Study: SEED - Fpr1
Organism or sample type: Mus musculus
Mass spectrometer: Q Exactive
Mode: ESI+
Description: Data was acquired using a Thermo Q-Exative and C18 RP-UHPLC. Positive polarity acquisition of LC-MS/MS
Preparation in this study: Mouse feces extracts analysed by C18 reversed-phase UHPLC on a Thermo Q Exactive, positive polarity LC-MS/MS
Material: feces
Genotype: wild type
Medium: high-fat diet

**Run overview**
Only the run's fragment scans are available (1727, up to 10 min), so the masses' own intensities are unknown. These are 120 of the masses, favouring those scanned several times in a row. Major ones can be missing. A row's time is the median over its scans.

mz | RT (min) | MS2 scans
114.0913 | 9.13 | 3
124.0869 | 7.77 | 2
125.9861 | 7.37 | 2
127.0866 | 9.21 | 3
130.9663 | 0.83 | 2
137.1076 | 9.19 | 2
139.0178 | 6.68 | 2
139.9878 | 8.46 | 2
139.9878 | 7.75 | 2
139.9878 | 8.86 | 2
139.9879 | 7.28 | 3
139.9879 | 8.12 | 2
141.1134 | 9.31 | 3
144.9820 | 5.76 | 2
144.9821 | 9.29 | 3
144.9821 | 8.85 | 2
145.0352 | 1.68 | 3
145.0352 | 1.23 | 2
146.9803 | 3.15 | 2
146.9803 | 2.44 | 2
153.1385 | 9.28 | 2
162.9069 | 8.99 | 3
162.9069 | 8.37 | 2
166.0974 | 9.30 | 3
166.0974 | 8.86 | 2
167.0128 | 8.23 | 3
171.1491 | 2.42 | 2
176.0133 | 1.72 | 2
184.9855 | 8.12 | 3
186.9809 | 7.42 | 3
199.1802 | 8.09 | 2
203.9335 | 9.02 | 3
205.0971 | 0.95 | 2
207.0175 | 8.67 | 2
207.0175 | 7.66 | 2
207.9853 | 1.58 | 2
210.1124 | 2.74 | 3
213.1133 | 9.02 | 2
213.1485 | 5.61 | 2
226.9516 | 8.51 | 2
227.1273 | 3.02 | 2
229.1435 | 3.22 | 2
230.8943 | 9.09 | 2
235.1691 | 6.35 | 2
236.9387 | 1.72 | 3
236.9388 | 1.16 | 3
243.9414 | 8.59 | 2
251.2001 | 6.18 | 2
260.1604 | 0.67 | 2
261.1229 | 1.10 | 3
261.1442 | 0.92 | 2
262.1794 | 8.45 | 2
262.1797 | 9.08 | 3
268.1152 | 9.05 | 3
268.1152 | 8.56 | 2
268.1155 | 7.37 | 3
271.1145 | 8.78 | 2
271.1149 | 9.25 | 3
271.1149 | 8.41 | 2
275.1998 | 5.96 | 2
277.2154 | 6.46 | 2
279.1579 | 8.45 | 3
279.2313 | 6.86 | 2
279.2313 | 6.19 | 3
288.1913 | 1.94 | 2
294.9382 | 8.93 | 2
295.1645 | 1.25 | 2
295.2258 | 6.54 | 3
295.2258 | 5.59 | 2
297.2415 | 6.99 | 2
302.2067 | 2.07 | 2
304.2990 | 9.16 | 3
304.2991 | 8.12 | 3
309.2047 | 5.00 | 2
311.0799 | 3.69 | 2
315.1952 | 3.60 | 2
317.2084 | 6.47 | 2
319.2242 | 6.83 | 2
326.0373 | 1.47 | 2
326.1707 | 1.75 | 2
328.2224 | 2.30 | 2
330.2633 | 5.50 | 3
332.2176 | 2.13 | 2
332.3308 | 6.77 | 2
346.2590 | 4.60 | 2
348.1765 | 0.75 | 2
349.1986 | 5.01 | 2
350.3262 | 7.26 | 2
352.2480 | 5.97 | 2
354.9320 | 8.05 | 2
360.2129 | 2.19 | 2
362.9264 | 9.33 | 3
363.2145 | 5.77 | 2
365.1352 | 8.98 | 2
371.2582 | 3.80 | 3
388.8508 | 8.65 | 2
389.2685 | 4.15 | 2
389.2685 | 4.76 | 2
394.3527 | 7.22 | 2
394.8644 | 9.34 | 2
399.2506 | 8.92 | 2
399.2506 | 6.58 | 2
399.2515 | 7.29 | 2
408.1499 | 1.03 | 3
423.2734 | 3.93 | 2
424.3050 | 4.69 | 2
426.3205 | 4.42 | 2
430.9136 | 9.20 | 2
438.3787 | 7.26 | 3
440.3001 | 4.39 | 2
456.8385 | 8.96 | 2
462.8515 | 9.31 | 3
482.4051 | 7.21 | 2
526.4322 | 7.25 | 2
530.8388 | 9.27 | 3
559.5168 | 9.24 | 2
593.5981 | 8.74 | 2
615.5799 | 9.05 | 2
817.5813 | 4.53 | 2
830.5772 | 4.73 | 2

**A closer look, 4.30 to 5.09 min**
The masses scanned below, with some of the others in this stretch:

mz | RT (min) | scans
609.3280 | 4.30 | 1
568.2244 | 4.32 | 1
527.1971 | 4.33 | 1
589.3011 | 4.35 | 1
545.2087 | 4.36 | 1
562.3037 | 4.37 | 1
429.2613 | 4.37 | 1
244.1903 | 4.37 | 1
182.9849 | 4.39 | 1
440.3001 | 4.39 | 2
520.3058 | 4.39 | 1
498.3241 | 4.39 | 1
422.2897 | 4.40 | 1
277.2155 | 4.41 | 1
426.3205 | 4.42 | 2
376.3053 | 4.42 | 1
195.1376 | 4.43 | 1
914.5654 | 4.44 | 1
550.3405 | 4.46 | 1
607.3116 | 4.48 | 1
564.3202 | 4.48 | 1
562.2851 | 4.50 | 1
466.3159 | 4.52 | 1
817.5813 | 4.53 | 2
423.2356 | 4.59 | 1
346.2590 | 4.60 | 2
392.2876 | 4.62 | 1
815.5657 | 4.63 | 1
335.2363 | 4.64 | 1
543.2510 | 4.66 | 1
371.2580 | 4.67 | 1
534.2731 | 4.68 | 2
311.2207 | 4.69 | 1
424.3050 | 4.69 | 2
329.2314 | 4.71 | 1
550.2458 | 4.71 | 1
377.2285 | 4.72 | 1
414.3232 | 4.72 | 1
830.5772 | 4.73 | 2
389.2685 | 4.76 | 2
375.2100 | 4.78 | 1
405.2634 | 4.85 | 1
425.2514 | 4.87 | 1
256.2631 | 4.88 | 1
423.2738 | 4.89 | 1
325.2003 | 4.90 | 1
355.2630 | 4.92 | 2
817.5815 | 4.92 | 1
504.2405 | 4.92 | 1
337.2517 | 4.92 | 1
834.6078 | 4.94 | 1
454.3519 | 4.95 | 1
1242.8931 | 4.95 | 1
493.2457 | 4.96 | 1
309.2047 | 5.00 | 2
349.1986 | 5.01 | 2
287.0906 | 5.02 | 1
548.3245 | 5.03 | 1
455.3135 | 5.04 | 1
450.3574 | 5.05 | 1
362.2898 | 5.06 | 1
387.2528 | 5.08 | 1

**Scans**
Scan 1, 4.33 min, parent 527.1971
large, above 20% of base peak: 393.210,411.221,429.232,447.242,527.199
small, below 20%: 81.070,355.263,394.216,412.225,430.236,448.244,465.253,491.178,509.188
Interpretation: Precursor loses H2O to 509.188, SO3 to 447.242. Formula candidates: C25H36ClN2O6S+ 0.12.

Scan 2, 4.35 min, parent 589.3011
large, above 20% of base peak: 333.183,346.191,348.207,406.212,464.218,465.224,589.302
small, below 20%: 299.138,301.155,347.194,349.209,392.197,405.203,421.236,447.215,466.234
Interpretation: Likely formula C33H40N4O6 ([M+H]+, ion C33H41N4O6+). Likely class: Tetrapyrroles and derivatives.
Possible structures for C33H40N4O6 [M+H]+ (probability):
- 10% CC=C1C(=CC2=NC(=Cc3[nH]c(CC4NC(=O)C(CC)=C4C)c(C)c3CCC(=O)O)C(CCC(=O)O)=C2C)NC(=O)C1C (in silico)
- 90% not listed
Peak assignments:
- 299.138 C17H19N2O3+
- 301.155 C17H21N2O3+
- 333.183 C21H23N3O+•
- 346.191 C22H24N3O+
- 348.207 C22H26N3O+
- 392.197 C23H26N3O3+
- 405.203 C21H29N2O6+
- 406.212 C24H28N3O3+
- 464.218 C26H30N3O5+
- 465.224 C26H31N3O5+•
- 466.234 C26H32N3O5+
- 589.302 C33H41N4O6+ (precursor)

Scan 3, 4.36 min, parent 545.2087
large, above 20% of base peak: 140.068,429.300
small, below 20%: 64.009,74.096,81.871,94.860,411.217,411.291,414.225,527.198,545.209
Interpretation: Precursor loses H2O to 527.198. Small ions: 74.096 C4H12N+.

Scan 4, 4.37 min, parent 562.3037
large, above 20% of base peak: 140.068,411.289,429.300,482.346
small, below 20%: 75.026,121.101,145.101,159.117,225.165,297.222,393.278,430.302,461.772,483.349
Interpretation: The ion is C27H48NO9S+. A better scan would help confirm this.

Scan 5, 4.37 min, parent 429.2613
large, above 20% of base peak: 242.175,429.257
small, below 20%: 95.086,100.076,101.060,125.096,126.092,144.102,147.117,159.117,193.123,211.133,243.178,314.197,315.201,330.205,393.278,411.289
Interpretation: Small ions: 159.117 C12H15+, 147.117 C11H15+, 144.102 C7H14NO2+, 126.092 C7H12NO+, 125.096 C8H13O+, 101.060 C5H9O2+, 100.076 C5H10NO+, 95.086 C7H11+.

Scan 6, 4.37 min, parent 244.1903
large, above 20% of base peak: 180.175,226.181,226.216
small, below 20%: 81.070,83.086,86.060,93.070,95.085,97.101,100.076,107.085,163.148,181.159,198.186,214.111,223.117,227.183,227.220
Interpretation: Likely formula C13H25NO3 ([M+H]+, ion C13H26NO3+).
Possible structures for C13H25NO3 [M+H]+ (probability):
- 9% 13-amino-13-oxotridecanoic acid, NC(=O)CCCCCCCCCCCC(=O)O (in silico)
- 5% N-Undecanoylglycine, CCCCCCCCCCC(=O)NCC(=O)O
- 86% not listed
Peak assignments:
- 81.070 C6H9+
- 83.086 C6H11+
- 86.060 C4H8NO+
- 95.085 C7H11+
- 100.076 C5H10NO+
- 107.085 C8H11+
- 163.148 C12H19+
- 180.175 C12H22N+
- 181.159 C12H21O+
- 226.181 C13H24NO2+

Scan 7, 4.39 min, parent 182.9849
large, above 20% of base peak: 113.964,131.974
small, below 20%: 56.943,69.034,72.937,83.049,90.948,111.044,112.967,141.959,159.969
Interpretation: Likely inorganic or metal-containing ion.

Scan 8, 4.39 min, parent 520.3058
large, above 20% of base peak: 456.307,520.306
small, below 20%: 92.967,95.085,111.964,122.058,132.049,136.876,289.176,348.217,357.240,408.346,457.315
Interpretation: Ion formula probably C27H47NNaO5S+.
Possible structures for C27H47NO5S [M+Na]+ (probability):
- 14% CC(CCC(=O)NCCS(C)=O)C1CCC2C3C(O)CC4CC(O)CCC4(C)C3CC(O)C12C
- 86% not listed
Peak assignments:
- 95.085 C7H11+
- 348.217 C20H30NO4+
- 357.240 C21H34NaO3+
- 456.307 C26H43NNaO4+
- 520.306 C27H47NNaO5S+ (precursor)

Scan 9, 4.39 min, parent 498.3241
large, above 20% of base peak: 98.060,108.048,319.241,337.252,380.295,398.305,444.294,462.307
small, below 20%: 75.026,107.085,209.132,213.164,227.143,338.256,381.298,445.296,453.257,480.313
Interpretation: Tentatively CC(CCC(=O)NCCS(C)=O)C1CCC2C3C(O)CC4CC(O)CCC4(C)C3CC(O)C12C (C27H47NO5S, [M+H]+). Likely class: Steroids and steroid derivatives.
Possible structures for C27H47NO5S [M+H]+ (probability):
- 67% CC(CCC(=O)NCCS(C)=O)C1CCC2C3C(O)CC4CC(O)CCC4(C)C3CC(O)C12C
- 3% CC(CCC(=O)NCCS(C)=O)C1CCC2C3C(O)C(O)C4CC(O)CCC4(C)C3CCC12C (in silico)
- 30% not listed
Peak assignments:
- 75.026 C3H7S+
- 98.060 C5H8NO+
- 107.085 C8H11+
- 108.048 C3H10NOS+
- 209.132 C16H17+
- 213.164 C16H21+
- 227.143 C16H19O+
- 319.241 C24H31+
- 337.252 C24H33O+
- 380.295 C26H38NO+
- 398.305 C26H40NO2+
- 444.294 C27H42NO2S+
- 480.313 C27H46NO4S+

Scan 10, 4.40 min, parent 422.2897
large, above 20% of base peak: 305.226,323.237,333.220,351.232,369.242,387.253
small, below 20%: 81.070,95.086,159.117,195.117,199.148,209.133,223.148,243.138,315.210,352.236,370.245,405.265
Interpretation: Tentatively 3a-7,12-diketo-cholanic-acid, CC(CCC(=O)O)C1CCC2C3C(=O)CC4CC(O)CCC4(C)C3CC(=O)C12C or a related isomer (C24H36O5, [M+NH4]+). Likely class: Steroids and steroid derivatives.
Possible structures for C24H36O5 [M+NH4]+ (probability):
- 30% 3a-7,12-diketo-cholanic-acid, CC(CCC(=O)O)C1CCC2C3C(=O)CC4CC(O)CCC4(C)C3CC(=O)C12C
- 5% 3alpha-Hydroxy-1,7-dioxo-5beta-cholan-24-oic Acid, CC(CCC(=O)O)C1CCC2C3C(=O)CC4CC(O)CC(=O)C4(C)C3CCC12C
- 3% CC(CCC(=O)O)C1CCC2C3CC(=O)C4CC(=O)CCC4(C)C3CC(O)C12C
- 62% not listed
Peak assignments:
- 81.070 C6H9+
- 95.086 C7H11+
- 159.117 C12H15+
- 195.117 C15H15+
- 199.148 C15H19+
- 209.133 C16H17+
- 223.148 C17H19+
- 305.226 C23H29+
- 323.237 C23H31O+
- 333.220 C24H29O+
- 351.232 C24H31O2+
- 369.242 C24H33O3+
- 387.253 C24H35O4+
- 405.265 C24H37O5+

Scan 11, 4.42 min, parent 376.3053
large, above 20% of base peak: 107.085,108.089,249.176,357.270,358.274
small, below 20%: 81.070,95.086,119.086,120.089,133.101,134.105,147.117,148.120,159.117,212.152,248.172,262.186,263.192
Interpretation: Small ions: 159.117 C12H15+, 147.117 C11H15+, 133.101 C10H13+, 119.086 C9H11+, 107.085 C8H11+, 95.086 C7H11+, 81.070 C6H9+.

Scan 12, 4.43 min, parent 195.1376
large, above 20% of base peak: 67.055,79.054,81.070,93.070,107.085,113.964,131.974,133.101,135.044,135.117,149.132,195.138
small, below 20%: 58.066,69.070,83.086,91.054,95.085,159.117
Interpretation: The ion is C12H19O2+.
Peak assignments:
- 67.055 C5H7+
- 69.070 C5H9+
- 79.054 C6H7+
- 81.070 C6H9+
- 83.086 C6H11+
- 91.054 C7H7+
- 93.070 C7H9+
- 95.085 C7H11+
- 107.085 C8H11+
- 133.101 C10H13+
- 135.117 C10H15+
- 149.132 C11H17+
- 159.117 C12H15+
- 195.138 C12H19O2+ (precursor)

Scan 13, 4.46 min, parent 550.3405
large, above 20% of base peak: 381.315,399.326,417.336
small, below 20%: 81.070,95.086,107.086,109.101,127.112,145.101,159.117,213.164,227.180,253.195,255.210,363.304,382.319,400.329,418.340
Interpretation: Likely formula C27H48O8S ([M+NH4]+, ion C27H52NO8S+).

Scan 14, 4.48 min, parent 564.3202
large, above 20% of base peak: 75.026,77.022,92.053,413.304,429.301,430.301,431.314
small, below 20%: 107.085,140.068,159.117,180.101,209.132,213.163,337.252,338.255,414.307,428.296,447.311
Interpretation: The ion is C27H50NO9S+. A better scan would help confirm this.

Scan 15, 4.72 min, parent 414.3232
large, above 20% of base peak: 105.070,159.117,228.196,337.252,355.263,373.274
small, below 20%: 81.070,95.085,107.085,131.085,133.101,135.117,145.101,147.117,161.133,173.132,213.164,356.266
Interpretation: Small ions: 173.132 C13H17+, 161.133 C12H17+, 159.117 C12H15+, 147.117 C11H15+, 145.101 C11H13+, 135.117 C10H15+, 133.101 C10H13+, 131.085 C10H11+, 107.085 C8H11+, 105.070 C8H9+, 95.085 C7H11+, 81.070 C6H9+.

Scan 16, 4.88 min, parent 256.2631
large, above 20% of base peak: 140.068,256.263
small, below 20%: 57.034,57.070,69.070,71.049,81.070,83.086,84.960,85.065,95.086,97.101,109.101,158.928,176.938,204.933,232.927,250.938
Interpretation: Ion formula probably C16H34NO+. Possibly formed in the source.

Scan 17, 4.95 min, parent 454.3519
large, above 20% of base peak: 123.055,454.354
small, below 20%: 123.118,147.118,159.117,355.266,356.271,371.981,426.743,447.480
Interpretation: Ion formula probably C26H48NO5+. A better scan would help confirm this.

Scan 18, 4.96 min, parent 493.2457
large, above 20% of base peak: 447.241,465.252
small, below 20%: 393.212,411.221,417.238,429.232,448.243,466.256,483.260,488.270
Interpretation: Precursor loses CO to 465.252, CH2O2 to 447.241.

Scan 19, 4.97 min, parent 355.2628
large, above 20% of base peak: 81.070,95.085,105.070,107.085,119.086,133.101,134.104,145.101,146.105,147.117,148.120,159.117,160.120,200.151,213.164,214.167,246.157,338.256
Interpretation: Ion formula probably C24H35O2+. Possibly formed in the source. Some main peaks are unassigned, so the spectrum may be mixed.

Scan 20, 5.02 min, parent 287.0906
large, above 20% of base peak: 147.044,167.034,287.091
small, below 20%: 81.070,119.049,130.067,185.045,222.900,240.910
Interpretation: Likely Sakuranetin, COc1cc(O)c2c(c1)OC(c1ccc(O)cc1)CC2=O (C16H14O5, [M+H]+).
Possible structures for C16H14O5 [M+H]+ (probability):
- 73% Sakuranetin, COc1cc(O)c2c(c1)OC(c1ccc(O)cc1)CC2=O
- 27% not listed
Peak assignments:
- 81.070 C6H9+
- 119.049 C8H7O+
- 147.044 C9H7O2+
- 167.034 C8H7O4+
- 185.045 C8H9O5+
- 287.091 C16H15O5+ (precursor)

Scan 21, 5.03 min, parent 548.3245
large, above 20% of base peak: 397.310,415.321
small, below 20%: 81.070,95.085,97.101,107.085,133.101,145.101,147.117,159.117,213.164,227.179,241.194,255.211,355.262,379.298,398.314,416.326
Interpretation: Likely formula C27H46O8S ([M+NH4]+, ion C27H50NO8S+).

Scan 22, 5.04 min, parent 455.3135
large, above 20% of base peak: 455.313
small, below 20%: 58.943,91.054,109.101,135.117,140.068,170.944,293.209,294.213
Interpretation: Likely formula C27H44O4 ([M+Na]+, ion C27H44NaO4+).
Possible structures for C27H44O4 [M+Na]+ (probability):
- 15% Chlorogenin, CC1CCC2(OC1)OC1CC3C4CC(O)C5CC(O)CCC5(C)C4CCC3(C)C1C2C
- 3% Gitogenin, CC1CCC2(OC1)OC1CC3C4CCC5CC(O)C(O)CC5(C)C4CCC3(C)C1C2C
- 82% not listed
Peak assignments:
- 91.054 C7H7+
- 109.101 C8H13+
- 135.117 C10H15+
- 293.209 C16H30NaO3+
- 455.313 C27H44NaO4+ (precursor)

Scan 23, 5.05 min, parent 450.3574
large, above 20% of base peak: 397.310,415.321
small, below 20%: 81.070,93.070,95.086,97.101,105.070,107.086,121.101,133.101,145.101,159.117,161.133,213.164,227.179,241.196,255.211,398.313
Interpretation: Appears at about the same time as scan 22, and together they fit one molecule, C27H44O4, as [M+Na]+ there and [M+NH4]+ here. That would make the ion C27H48NO4+.
Possible structures for C27H44O4 [M+NH4]+ (probability):
- 17% 3beta,7alpha-Dihydroxy-5-cholestenoate, CC(CCCC(C)C1CCC2C3C(O)C=C4CC(O)CCC4(C)C3CCC12C)C(=O)O
- 3% CC(CCCC(C)C1CCC2C3=CCC4CC(O)CCC4(C)C3CC(O)C21C)C(=O)O (in silico)
- 80% not listed
Peak assignments:
- 81.070 C6H9+
- 95.086 C7H11+
- 97.101 C7H13+
- 107.086 C8H11+
- 145.101 C11H13+
- 159.117 C12H15+
- 161.133 C12H17+
- 213.164 C16H21+
- 227.179 C17H23+
- 241.196 C18H25+
- 397.310 C27H41O2+
- 415.321 C27H43O3+

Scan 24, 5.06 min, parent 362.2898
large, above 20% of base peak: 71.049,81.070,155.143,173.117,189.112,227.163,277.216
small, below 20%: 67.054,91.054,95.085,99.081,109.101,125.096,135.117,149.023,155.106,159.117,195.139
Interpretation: A weak lead: FA 19:1;O3, C19H36O5, [M+NH4]+.
Peak assignments:
- 67.054 C5H7+
- 71.049 C4H7O+
- 81.070 C6H9+
- 91.054 C7H7+
- 95.085 C7H11+
- 99.081 C6H11O+
- 109.101 C8H13+
- 125.096 C8H13O+
- 135.117 C10H15+
- 155.106 C9H15O2+
- 155.143 C10H19O+
- 159.117 C12H15+
- 173.117 C9H17O3+
- 189.112 C9H17O4+
- 277.216 C18H29O2+

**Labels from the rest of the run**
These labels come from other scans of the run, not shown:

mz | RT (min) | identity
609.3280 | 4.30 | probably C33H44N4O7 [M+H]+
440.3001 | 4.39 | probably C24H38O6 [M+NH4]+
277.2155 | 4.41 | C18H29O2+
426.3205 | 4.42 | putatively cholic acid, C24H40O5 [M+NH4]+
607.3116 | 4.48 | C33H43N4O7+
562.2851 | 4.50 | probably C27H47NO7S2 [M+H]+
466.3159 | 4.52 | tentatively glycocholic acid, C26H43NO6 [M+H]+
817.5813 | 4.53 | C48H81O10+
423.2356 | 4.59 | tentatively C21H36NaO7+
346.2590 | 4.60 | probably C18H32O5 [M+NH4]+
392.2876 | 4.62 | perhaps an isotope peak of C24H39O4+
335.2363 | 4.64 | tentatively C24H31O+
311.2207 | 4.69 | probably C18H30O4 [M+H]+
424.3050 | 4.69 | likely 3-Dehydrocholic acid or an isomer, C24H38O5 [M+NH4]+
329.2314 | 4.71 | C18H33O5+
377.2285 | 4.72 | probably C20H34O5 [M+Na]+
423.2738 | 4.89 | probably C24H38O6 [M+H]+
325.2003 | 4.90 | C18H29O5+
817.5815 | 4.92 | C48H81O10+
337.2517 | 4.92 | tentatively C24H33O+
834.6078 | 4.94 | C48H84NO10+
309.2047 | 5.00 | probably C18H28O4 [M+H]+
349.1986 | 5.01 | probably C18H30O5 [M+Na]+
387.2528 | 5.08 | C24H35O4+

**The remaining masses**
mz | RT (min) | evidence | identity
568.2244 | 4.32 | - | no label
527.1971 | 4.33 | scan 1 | no label
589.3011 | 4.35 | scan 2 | probably C33H40N4O6 [M+H]+
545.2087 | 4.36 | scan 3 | no label
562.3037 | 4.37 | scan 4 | probably C27H48NO9S+
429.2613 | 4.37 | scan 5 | no label
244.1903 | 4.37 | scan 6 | probably C13H25NO3 [M+H]+
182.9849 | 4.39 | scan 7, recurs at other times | probably an inorganic or metal-containing ion (perhaps background, or a peak's tail)
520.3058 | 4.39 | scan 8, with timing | probably [M+Na]+ of the molecule that gives 498.3241 (C27H47NO5S)
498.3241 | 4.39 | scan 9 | tentatively CC(CCC(=O)NCCS(C)=O)C1CCC2C3C(O)CC4CC(O)CCC4(C)C3CC(O)C12C, C27H47NO5S [M+H]+
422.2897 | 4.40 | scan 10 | tentatively 3a-7,12-diketo-cholanic-acid or an isomer, C24H36O5 [M+NH4]+
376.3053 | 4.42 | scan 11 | no label
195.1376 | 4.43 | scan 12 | C12H19O2+
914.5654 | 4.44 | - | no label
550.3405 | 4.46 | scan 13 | probably C27H48O8S [M+NH4]+
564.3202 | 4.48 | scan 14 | probably C27H50NO9S+
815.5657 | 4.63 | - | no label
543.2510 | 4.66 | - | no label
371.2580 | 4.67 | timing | probably [M+H-2H2O]+ of the molecule that gives 424.3050 (likely 3-Dehydrocholic acid or an isomer)
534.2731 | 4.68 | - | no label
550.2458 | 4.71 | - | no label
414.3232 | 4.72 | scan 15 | no label
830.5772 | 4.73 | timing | probably [2M+NH4]+ of the molecule that gives 424.3050 (likely 3-Dehydrocholic acid or an isomer)
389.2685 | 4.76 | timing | probably [M+H-H2O]+ of the molecule that gives 424.3050 (likely 3-Dehydrocholic acid or an isomer)
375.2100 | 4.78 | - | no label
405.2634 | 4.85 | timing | probably [M+H-H2O]+ of the molecule that gives 423.2738 (C24H38O6)
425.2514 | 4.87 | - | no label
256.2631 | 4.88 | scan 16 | tentatively C16H34NO+
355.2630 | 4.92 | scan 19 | tentatively C24H35O2+ (the spectrum may be mixed)
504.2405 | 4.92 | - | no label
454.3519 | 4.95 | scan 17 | tentatively C26H48NO5+
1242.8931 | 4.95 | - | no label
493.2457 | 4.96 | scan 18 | no label
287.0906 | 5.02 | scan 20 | likely Sakuranetin, C16H14O5 [M+H]+
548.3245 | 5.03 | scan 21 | probably C27H46O8S [M+NH4]+
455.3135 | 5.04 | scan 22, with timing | probably [M+Na]+ of the molecule that gives 450.3574 (C27H44O4)
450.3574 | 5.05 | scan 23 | probably C27H44O4 [M+NH4]+
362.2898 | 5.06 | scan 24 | tentatively FA 19:1;O3, C19H36O5 [M+NH4]+

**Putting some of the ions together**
- At 4.39 min, 2 masses probably come from one molecule, tentatively CC(CCC(=O)NCCS(C)=O)C1CCC2C3C(O)CC4CC(O)CCC4(C)C3CC(O)C12C (C27H47NO5S): 498.3241 [M+H]+ and 520.3058 [M+Na]+.
- At 4.69 min, 4 masses probably come from one molecule, likely 3-Dehydrocholic acid or an isomer (C24H38O5): 424.3050 [M+NH4]+, 389.2685 [M+H-H2O]+, 371.2580 [M+H-2H2O]+ and 830.5772 [2M+NH4]+.
- At 4.89 min, 2 masses probably come from one molecule, C24H38O6: 423.2738 [M+H]+ and 405.2634 [M+H-H2O]+.
- At 5.05 min, 2 masses probably come from one molecule, C27H44O4: 450.3574 [M+NH4]+ and 455.3135 [M+Na]+.